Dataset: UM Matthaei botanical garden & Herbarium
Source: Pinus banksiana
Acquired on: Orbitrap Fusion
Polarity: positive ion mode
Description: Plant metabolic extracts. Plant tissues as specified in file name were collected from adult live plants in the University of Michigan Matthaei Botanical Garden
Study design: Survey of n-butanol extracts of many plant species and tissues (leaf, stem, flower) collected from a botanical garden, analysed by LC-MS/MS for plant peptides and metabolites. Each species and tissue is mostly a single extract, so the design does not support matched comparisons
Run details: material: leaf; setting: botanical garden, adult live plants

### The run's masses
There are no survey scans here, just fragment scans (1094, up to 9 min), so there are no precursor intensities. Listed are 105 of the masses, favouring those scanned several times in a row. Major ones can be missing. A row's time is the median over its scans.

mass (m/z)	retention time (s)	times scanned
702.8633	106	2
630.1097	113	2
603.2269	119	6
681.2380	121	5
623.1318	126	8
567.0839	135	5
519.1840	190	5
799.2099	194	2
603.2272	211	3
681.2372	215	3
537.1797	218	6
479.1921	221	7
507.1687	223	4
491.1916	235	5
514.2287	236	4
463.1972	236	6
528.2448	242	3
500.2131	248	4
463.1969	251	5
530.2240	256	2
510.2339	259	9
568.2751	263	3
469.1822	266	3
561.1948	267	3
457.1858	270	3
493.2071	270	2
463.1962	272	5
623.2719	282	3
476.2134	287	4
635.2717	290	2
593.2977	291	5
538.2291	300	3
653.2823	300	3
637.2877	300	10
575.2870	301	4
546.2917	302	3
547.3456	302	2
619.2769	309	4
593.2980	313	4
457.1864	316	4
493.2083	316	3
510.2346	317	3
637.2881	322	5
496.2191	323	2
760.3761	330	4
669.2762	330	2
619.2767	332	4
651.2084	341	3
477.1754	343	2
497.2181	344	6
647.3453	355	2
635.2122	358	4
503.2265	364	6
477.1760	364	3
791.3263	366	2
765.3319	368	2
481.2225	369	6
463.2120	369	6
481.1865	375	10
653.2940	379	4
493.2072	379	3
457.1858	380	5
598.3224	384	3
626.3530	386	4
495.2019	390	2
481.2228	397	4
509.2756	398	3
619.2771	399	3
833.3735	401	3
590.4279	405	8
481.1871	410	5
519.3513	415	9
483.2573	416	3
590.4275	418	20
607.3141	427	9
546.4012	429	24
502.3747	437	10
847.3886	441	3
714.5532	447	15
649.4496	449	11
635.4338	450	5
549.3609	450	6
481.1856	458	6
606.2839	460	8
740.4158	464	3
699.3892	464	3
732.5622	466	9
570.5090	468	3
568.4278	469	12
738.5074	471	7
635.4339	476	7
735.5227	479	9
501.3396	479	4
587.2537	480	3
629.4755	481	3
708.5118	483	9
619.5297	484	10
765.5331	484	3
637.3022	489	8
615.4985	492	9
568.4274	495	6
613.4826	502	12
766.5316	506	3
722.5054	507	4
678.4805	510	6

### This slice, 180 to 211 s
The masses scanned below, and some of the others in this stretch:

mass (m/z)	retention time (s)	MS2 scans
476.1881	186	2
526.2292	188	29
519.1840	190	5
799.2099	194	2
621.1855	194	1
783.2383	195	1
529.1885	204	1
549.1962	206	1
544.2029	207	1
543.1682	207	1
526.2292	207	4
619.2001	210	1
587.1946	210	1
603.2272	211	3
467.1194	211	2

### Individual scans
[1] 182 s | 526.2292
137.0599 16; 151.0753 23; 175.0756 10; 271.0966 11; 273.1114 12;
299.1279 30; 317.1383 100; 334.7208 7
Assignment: Tentatively 4,7'-Epoxy-3'-methoxy-4',5,9,9'-lignanetetrol 9'-glucoside, COc1cc(C2Oc3c(O)cc(CCCO)cc3C2COC2OC(CO)C(O)C(O)C2O)ccc1O or a related isomer (C25H32O11, [M+NH4]+). Likely class: 2-arylbenzofuran flavonoids.
Chance of each structure for C25H32O11 [M+NH4]+:
- 4,7'-Epoxy-3'-methoxy-4',5,9,9'-lignanetetrol 9'-glucoside, COc1cc(C2Oc3c(O)cc(CCCO)cc3C2COC2OC(CO)C(O)C(O)C2O)ccc1O (0.28)
- Massonianoside D, COc1cc(C2Oc3c(O)cc(CCCO)cc3C2CO)ccc1OC1OC(CO)C(O)C(O)C1O (0.04)
- something else (0.68)

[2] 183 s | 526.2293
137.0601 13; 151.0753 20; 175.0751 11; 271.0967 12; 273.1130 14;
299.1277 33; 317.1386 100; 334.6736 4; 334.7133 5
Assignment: Tentatively 4,7'-Epoxy-3'-methoxy-4',5,9,9'-lignanetetrol 9'-glucoside, COc1cc(C2Oc3c(O)cc(CCCO)cc3C2COC2OC(CO)C(O)C(O)C2O)ccc1O or a related isomer (C25H32O11, [M+NH4]+). Likely class: 2-arylbenzofuran flavonoids.
Chance of each structure for C25H32O11 [M+NH4]+:
- 4,7'-Epoxy-3'-methoxy-4',5,9,9'-lignanetetrol 9'-glucoside, COc1cc(C2Oc3c(O)cc(CCCO)cc3C2COC2OC(CO)C(O)C(O)C2O)ccc1O (0.28)
- Massonianoside D, COc1cc(C2Oc3c(O)cc(CCCO)cc3C2CO)ccc1OC1OC(CO)C(O)C(O)C1O (0.04)
- something else (0.68)

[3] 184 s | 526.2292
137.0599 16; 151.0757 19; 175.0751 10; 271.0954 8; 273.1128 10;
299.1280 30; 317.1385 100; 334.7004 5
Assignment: Tentatively 4,7'-Epoxy-3'-methoxy-4',5,9,9'-lignanetetrol 9'-glucoside, COc1cc(C2Oc3c(O)cc(CCCO)cc3C2COC2OC(CO)C(O)C(O)C2O)ccc1O or a related isomer (C25H32O11, [M+NH4]+). Likely class: 2-arylbenzofuran flavonoids.
Chance of each structure for C25H32O11 [M+NH4]+:
- 4,7'-Epoxy-3'-methoxy-4',5,9,9'-lignanetetrol 9'-glucoside, COc1cc(C2Oc3c(O)cc(CCCO)cc3C2COC2OC(CO)C(O)C(O)C2O)ccc1O (0.28)
- Massonianoside D, COc1cc(C2Oc3c(O)cc(CCCO)cc3C2CO)ccc1OC1OC(CO)C(O)C(O)C1O (0.04)
- something else (0.68)

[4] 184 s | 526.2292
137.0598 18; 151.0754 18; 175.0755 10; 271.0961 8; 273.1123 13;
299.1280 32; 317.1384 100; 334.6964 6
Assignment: Tentatively 4,7'-Epoxy-3'-methoxy-4',5,9,9'-lignanetetrol 9'-glucoside, COc1cc(C2Oc3c(O)cc(CCCO)cc3C2COC2OC(CO)C(O)C(O)C2O)ccc1O or a related isomer (C25H32O11, [M+NH4]+). Likely class: 2-arylbenzofuran flavonoids.
Chance of each structure for C25H32O11 [M+NH4]+:
- 4,7'-Epoxy-3'-methoxy-4',5,9,9'-lignanetetrol 9'-glucoside, COc1cc(C2Oc3c(O)cc(CCCO)cc3C2COC2OC(CO)C(O)C(O)C2O)ccc1O (0.28)
- Massonianoside D, COc1cc(C2Oc3c(O)cc(CCCO)cc3C2CO)ccc1OC1OC(CO)C(O)C(O)C1O (0.04)
- something else (0.68)

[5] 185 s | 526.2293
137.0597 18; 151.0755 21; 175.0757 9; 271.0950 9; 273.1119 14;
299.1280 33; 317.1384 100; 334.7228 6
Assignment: Tentatively 4,7'-Epoxy-3'-methoxy-4',5,9,9'-lignanetetrol 9'-glucoside, COc1cc(C2Oc3c(O)cc(CCCO)cc3C2COC2OC(CO)C(O)C(O)C2O)ccc1O or a related isomer (C25H32O11, [M+NH4]+). Likely class: 2-arylbenzofuran flavonoids.
Chance of each structure for C25H32O11 [M+NH4]+:
- 4,7'-Epoxy-3'-methoxy-4',5,9,9'-lignanetetrol 9'-glucoside, COc1cc(C2Oc3c(O)cc(CCCO)cc3C2COC2OC(CO)C(O)C(O)C2O)ccc1O (0.28)
- Massonianoside D, COc1cc(C2Oc3c(O)cc(CCCO)cc3C2CO)ccc1OC1OC(CO)C(O)C(O)C1O (0.04)
- something else (0.68)

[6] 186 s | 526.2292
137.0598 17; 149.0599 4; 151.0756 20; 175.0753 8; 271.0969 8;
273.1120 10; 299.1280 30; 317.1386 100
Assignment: Tentatively 4,7'-Epoxy-3'-methoxy-4',5,9,9'-lignanetetrol 9'-glucoside, COc1cc(C2Oc3c(O)cc(CCCO)cc3C2COC2OC(CO)C(O)C(O)C2O)ccc1O or a related isomer (C25H32O11, [M+NH4]+). Likely class: 2-arylbenzofuran flavonoids.
Chance of each structure for C25H32O11 [M+NH4]+:
- 4,7'-Epoxy-3'-methoxy-4',5,9,9'-lignanetetrol 9'-glucoside, COc1cc(C2Oc3c(O)cc(CCCO)cc3C2COC2OC(CO)C(O)C(O)C2O)ccc1O (0.28)
- Massonianoside D, COc1cc(C2Oc3c(O)cc(CCCO)cc3C2CO)ccc1OC1OC(CO)C(O)C(O)C1O (0.04)
- something else (0.68)

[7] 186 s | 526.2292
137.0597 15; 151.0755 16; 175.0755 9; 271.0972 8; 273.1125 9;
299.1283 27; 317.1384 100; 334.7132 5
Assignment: Tentatively 4,7'-Epoxy-3'-methoxy-4',5,9,9'-lignanetetrol 9'-glucoside, COc1cc(C2Oc3c(O)cc(CCCO)cc3C2COC2OC(CO)C(O)C(O)C2O)ccc1O or a related isomer (C25H32O11, [M+NH4]+). Likely class: 2-arylbenzofuran flavonoids.
Chance of each structure for C25H32O11 [M+NH4]+:
- 4,7'-Epoxy-3'-methoxy-4',5,9,9'-lignanetetrol 9'-glucoside, COc1cc(C2Oc3c(O)cc(CCCO)cc3C2COC2OC(CO)C(O)C(O)C2O)ccc1O (0.28)
- Massonianoside D, COc1cc(C2Oc3c(O)cc(CCCO)cc3C2CO)ccc1OC1OC(CO)C(O)C(O)C1O (0.04)
- something else (0.68)

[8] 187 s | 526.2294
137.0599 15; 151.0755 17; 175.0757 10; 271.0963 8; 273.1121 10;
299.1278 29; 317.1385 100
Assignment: Tentatively 4,7'-Epoxy-3'-methoxy-4',5,9,9'-lignanetetrol 9'-glucoside, COc1cc(C2Oc3c(O)cc(CCCO)cc3C2COC2OC(CO)C(O)C(O)C2O)ccc1O or a related isomer (C25H32O11, [M+NH4]+). Likely class: 2-arylbenzofuran flavonoids.
Chance of each structure for C25H32O11 [M+NH4]+:
- 4,7'-Epoxy-3'-methoxy-4',5,9,9'-lignanetetrol 9'-glucoside, COc1cc(C2Oc3c(O)cc(CCCO)cc3C2COC2OC(CO)C(O)C(O)C2O)ccc1O (0.28)
- Massonianoside D, COc1cc(C2Oc3c(O)cc(CCCO)cc3C2CO)ccc1OC1OC(CO)C(O)C(O)C1O (0.04)
- something else (0.68)

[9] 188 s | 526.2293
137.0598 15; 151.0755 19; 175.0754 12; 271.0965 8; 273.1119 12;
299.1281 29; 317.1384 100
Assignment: Tentatively 4,7'-Epoxy-3'-methoxy-4',5,9,9'-lignanetetrol 9'-glucoside, COc1cc(C2Oc3c(O)cc(CCCO)cc3C2COC2OC(CO)C(O)C(O)C2O)ccc1O or a related isomer (C25H32O11, [M+NH4]+). Likely class: 2-arylbenzofuran flavonoids.
Chance of each structure for C25H32O11 [M+NH4]+:
- 4,7'-Epoxy-3'-methoxy-4',5,9,9'-lignanetetrol 9'-glucoside, COc1cc(C2Oc3c(O)cc(CCCO)cc3C2COC2OC(CO)C(O)C(O)C2O)ccc1O (0.28)
- Massonianoside D, COc1cc(C2Oc3c(O)cc(CCCO)cc3C2CO)ccc1OC1OC(CO)C(O)C(O)C1O (0.04)
- something else (0.68)

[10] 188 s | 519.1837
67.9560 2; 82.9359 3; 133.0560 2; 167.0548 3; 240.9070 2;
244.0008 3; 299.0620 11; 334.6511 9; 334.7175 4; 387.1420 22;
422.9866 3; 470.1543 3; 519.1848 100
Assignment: Tentative composition C24H32NaO11+.

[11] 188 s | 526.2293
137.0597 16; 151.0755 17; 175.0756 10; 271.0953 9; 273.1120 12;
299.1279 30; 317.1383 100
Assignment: Tentatively 4,7'-Epoxy-3'-methoxy-4',5,9,9'-lignanetetrol 9'-glucoside, COc1cc(C2Oc3c(O)cc(CCCO)cc3C2COC2OC(CO)C(O)C(O)C2O)ccc1O or a related isomer (C25H32O11, [M+NH4]+). Likely class: 2-arylbenzofuran flavonoids.
Chance of each structure for C25H32O11 [M+NH4]+:
- 4,7'-Epoxy-3'-methoxy-4',5,9,9'-lignanetetrol 9'-glucoside, COc1cc(C2Oc3c(O)cc(CCCO)cc3C2COC2OC(CO)C(O)C(O)C2O)ccc1O (0.28)
- Massonianoside D, COc1cc(C2Oc3c(O)cc(CCCO)cc3C2CO)ccc1OC1OC(CO)C(O)C(O)C1O (0.04)
- something else (0.68)

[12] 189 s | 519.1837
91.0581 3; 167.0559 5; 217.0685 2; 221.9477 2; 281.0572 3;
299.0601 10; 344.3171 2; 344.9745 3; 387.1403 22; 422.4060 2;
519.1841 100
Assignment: Tentative composition C24H32NaO11+. This scan alone may not settle the call.

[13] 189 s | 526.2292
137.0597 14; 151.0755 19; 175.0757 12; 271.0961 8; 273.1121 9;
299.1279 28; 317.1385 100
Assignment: Tentatively 4,7'-Epoxy-3'-methoxy-4',5,9,9'-lignanetetrol 9'-glucoside, COc1cc(C2Oc3c(O)cc(CCCO)cc3C2COC2OC(CO)C(O)C(O)C2O)ccc1O or a related isomer (C25H32O11, [M+NH4]+). Likely class: 2-arylbenzofuran flavonoids.
Chance of each structure for C25H32O11 [M+NH4]+:
- 4,7'-Epoxy-3'-methoxy-4',5,9,9'-lignanetetrol 9'-glucoside, COc1cc(C2Oc3c(O)cc(CCCO)cc3C2COC2OC(CO)C(O)C(O)C2O)ccc1O (0.28)
- Massonianoside D, COc1cc(C2Oc3c(O)cc(CCCO)cc3C2CO)ccc1OC1OC(CO)C(O)C(O)C1O (0.04)
- something else (0.68)

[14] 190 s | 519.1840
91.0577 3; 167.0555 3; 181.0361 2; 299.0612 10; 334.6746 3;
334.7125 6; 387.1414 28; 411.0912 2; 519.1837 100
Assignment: Tentative composition C24H32NaO11+. This scan alone may not settle the call.

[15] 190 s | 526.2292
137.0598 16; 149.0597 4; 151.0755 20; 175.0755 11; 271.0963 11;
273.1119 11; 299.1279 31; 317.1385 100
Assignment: Tentatively 4,7'-Epoxy-3'-methoxy-4',5,9,9'-lignanetetrol 9'-glucoside, COc1cc(C2Oc3c(O)cc(CCCO)cc3C2COC2OC(CO)C(O)C(O)C2O)ccc1O or a related isomer (C25H32O11, [M+NH4]+). Likely class: 2-arylbenzofuran flavonoids.
Chance of each structure for C25H32O11 [M+NH4]+:
- 4,7'-Epoxy-3'-methoxy-4',5,9,9'-lignanetetrol 9'-glucoside, COc1cc(C2Oc3c(O)cc(CCCO)cc3C2COC2OC(CO)C(O)C(O)C2O)ccc1O (0.28)
- Massonianoside D, COc1cc(C2Oc3c(O)cc(CCCO)cc3C2CO)ccc1OC1OC(CO)C(O)C(O)C1O (0.04)
- something else (0.68)

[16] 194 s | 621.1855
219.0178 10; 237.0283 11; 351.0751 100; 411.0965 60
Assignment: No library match. Formula candidates: C26H39O13P2+, score 0.56. The first would be C26H38O13P2 as [M+H]+.

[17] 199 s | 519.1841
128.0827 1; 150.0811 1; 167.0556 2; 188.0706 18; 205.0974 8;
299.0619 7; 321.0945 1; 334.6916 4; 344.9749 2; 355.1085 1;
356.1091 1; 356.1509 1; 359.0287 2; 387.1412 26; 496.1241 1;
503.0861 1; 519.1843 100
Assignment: Tentative composition C24H32NaO11+. This scan alone may not settle the call.

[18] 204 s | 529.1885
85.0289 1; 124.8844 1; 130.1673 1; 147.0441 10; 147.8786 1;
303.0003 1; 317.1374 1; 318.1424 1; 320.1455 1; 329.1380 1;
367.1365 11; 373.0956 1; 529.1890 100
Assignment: Tentative composition C22H34NaO13+.

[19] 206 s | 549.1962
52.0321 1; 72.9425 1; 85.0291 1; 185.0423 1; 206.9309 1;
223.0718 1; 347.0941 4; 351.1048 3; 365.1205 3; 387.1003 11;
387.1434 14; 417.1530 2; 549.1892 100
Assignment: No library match. No confident formula. Neutral losses: C5H8O4 to 417.1530, C6H10O5 to 387.1434. Small ions: 85.0291 C4H5O2+.

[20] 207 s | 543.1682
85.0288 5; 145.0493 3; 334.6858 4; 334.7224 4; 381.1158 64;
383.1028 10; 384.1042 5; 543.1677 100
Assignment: Likely formula C22H32O14 ([M+Na]+, ion C22H32NaO14+). Likely class: Organooxygen compounds.

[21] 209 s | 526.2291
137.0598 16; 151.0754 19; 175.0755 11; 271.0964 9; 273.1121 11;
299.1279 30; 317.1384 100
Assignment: Tentatively 4,7'-Epoxy-3'-methoxy-4',5,9,9'-lignanetetrol 9'-glucoside, COc1cc(C2Oc3c(O)cc(CCCO)cc3C2COC2OC(CO)C(O)C(O)C2O)ccc1O or a related isomer (C25H32O11, [M+NH4]+). Likely class: 2-arylbenzofuran flavonoids.
Chance of each structure for C25H32O11 [M+NH4]+:
- 4,7'-Epoxy-3'-methoxy-4',5,9,9'-lignanetetrol 9'-glucoside, COc1cc(C2Oc3c(O)cc(CCCO)cc3C2COC2OC(CO)C(O)C(O)C2O)ccc1O (0.28)
- Massonianoside D, COc1cc(C2Oc3c(O)cc(CCCO)cc3C2CO)ccc1OC1OC(CO)C(O)C(O)C1O (0.04)
- something else (0.68)

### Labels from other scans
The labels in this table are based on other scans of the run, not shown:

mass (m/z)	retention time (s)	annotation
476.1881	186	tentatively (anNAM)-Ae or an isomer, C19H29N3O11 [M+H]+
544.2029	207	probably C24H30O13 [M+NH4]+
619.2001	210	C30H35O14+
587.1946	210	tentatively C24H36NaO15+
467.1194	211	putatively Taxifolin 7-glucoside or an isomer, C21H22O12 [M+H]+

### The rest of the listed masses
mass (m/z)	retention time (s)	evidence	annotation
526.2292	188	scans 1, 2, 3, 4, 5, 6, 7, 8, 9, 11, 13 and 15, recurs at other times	tentatively 4,7'-Epoxy-3'-methoxy-4',5,9,9'-lignanetetrol 9'-glucoside or an isomer, C25H32O11 [M+NH4]+ (perhaps background, or a peak's tail)
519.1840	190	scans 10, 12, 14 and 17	tentatively C24H32NaO11+
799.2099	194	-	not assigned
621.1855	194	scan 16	not assigned
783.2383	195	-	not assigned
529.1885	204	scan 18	tentatively C22H34NaO13+
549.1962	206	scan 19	not assigned
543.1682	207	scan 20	probably C22H32O14 [M+Na]+
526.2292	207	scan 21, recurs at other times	tentatively 4,7'-Epoxy-3'-methoxy-4',5,9,9'-lignanetetrol 9'-glucoside or an isomer, C25H32O11 [M+NH4]+ (perhaps background, or a peak's tail)
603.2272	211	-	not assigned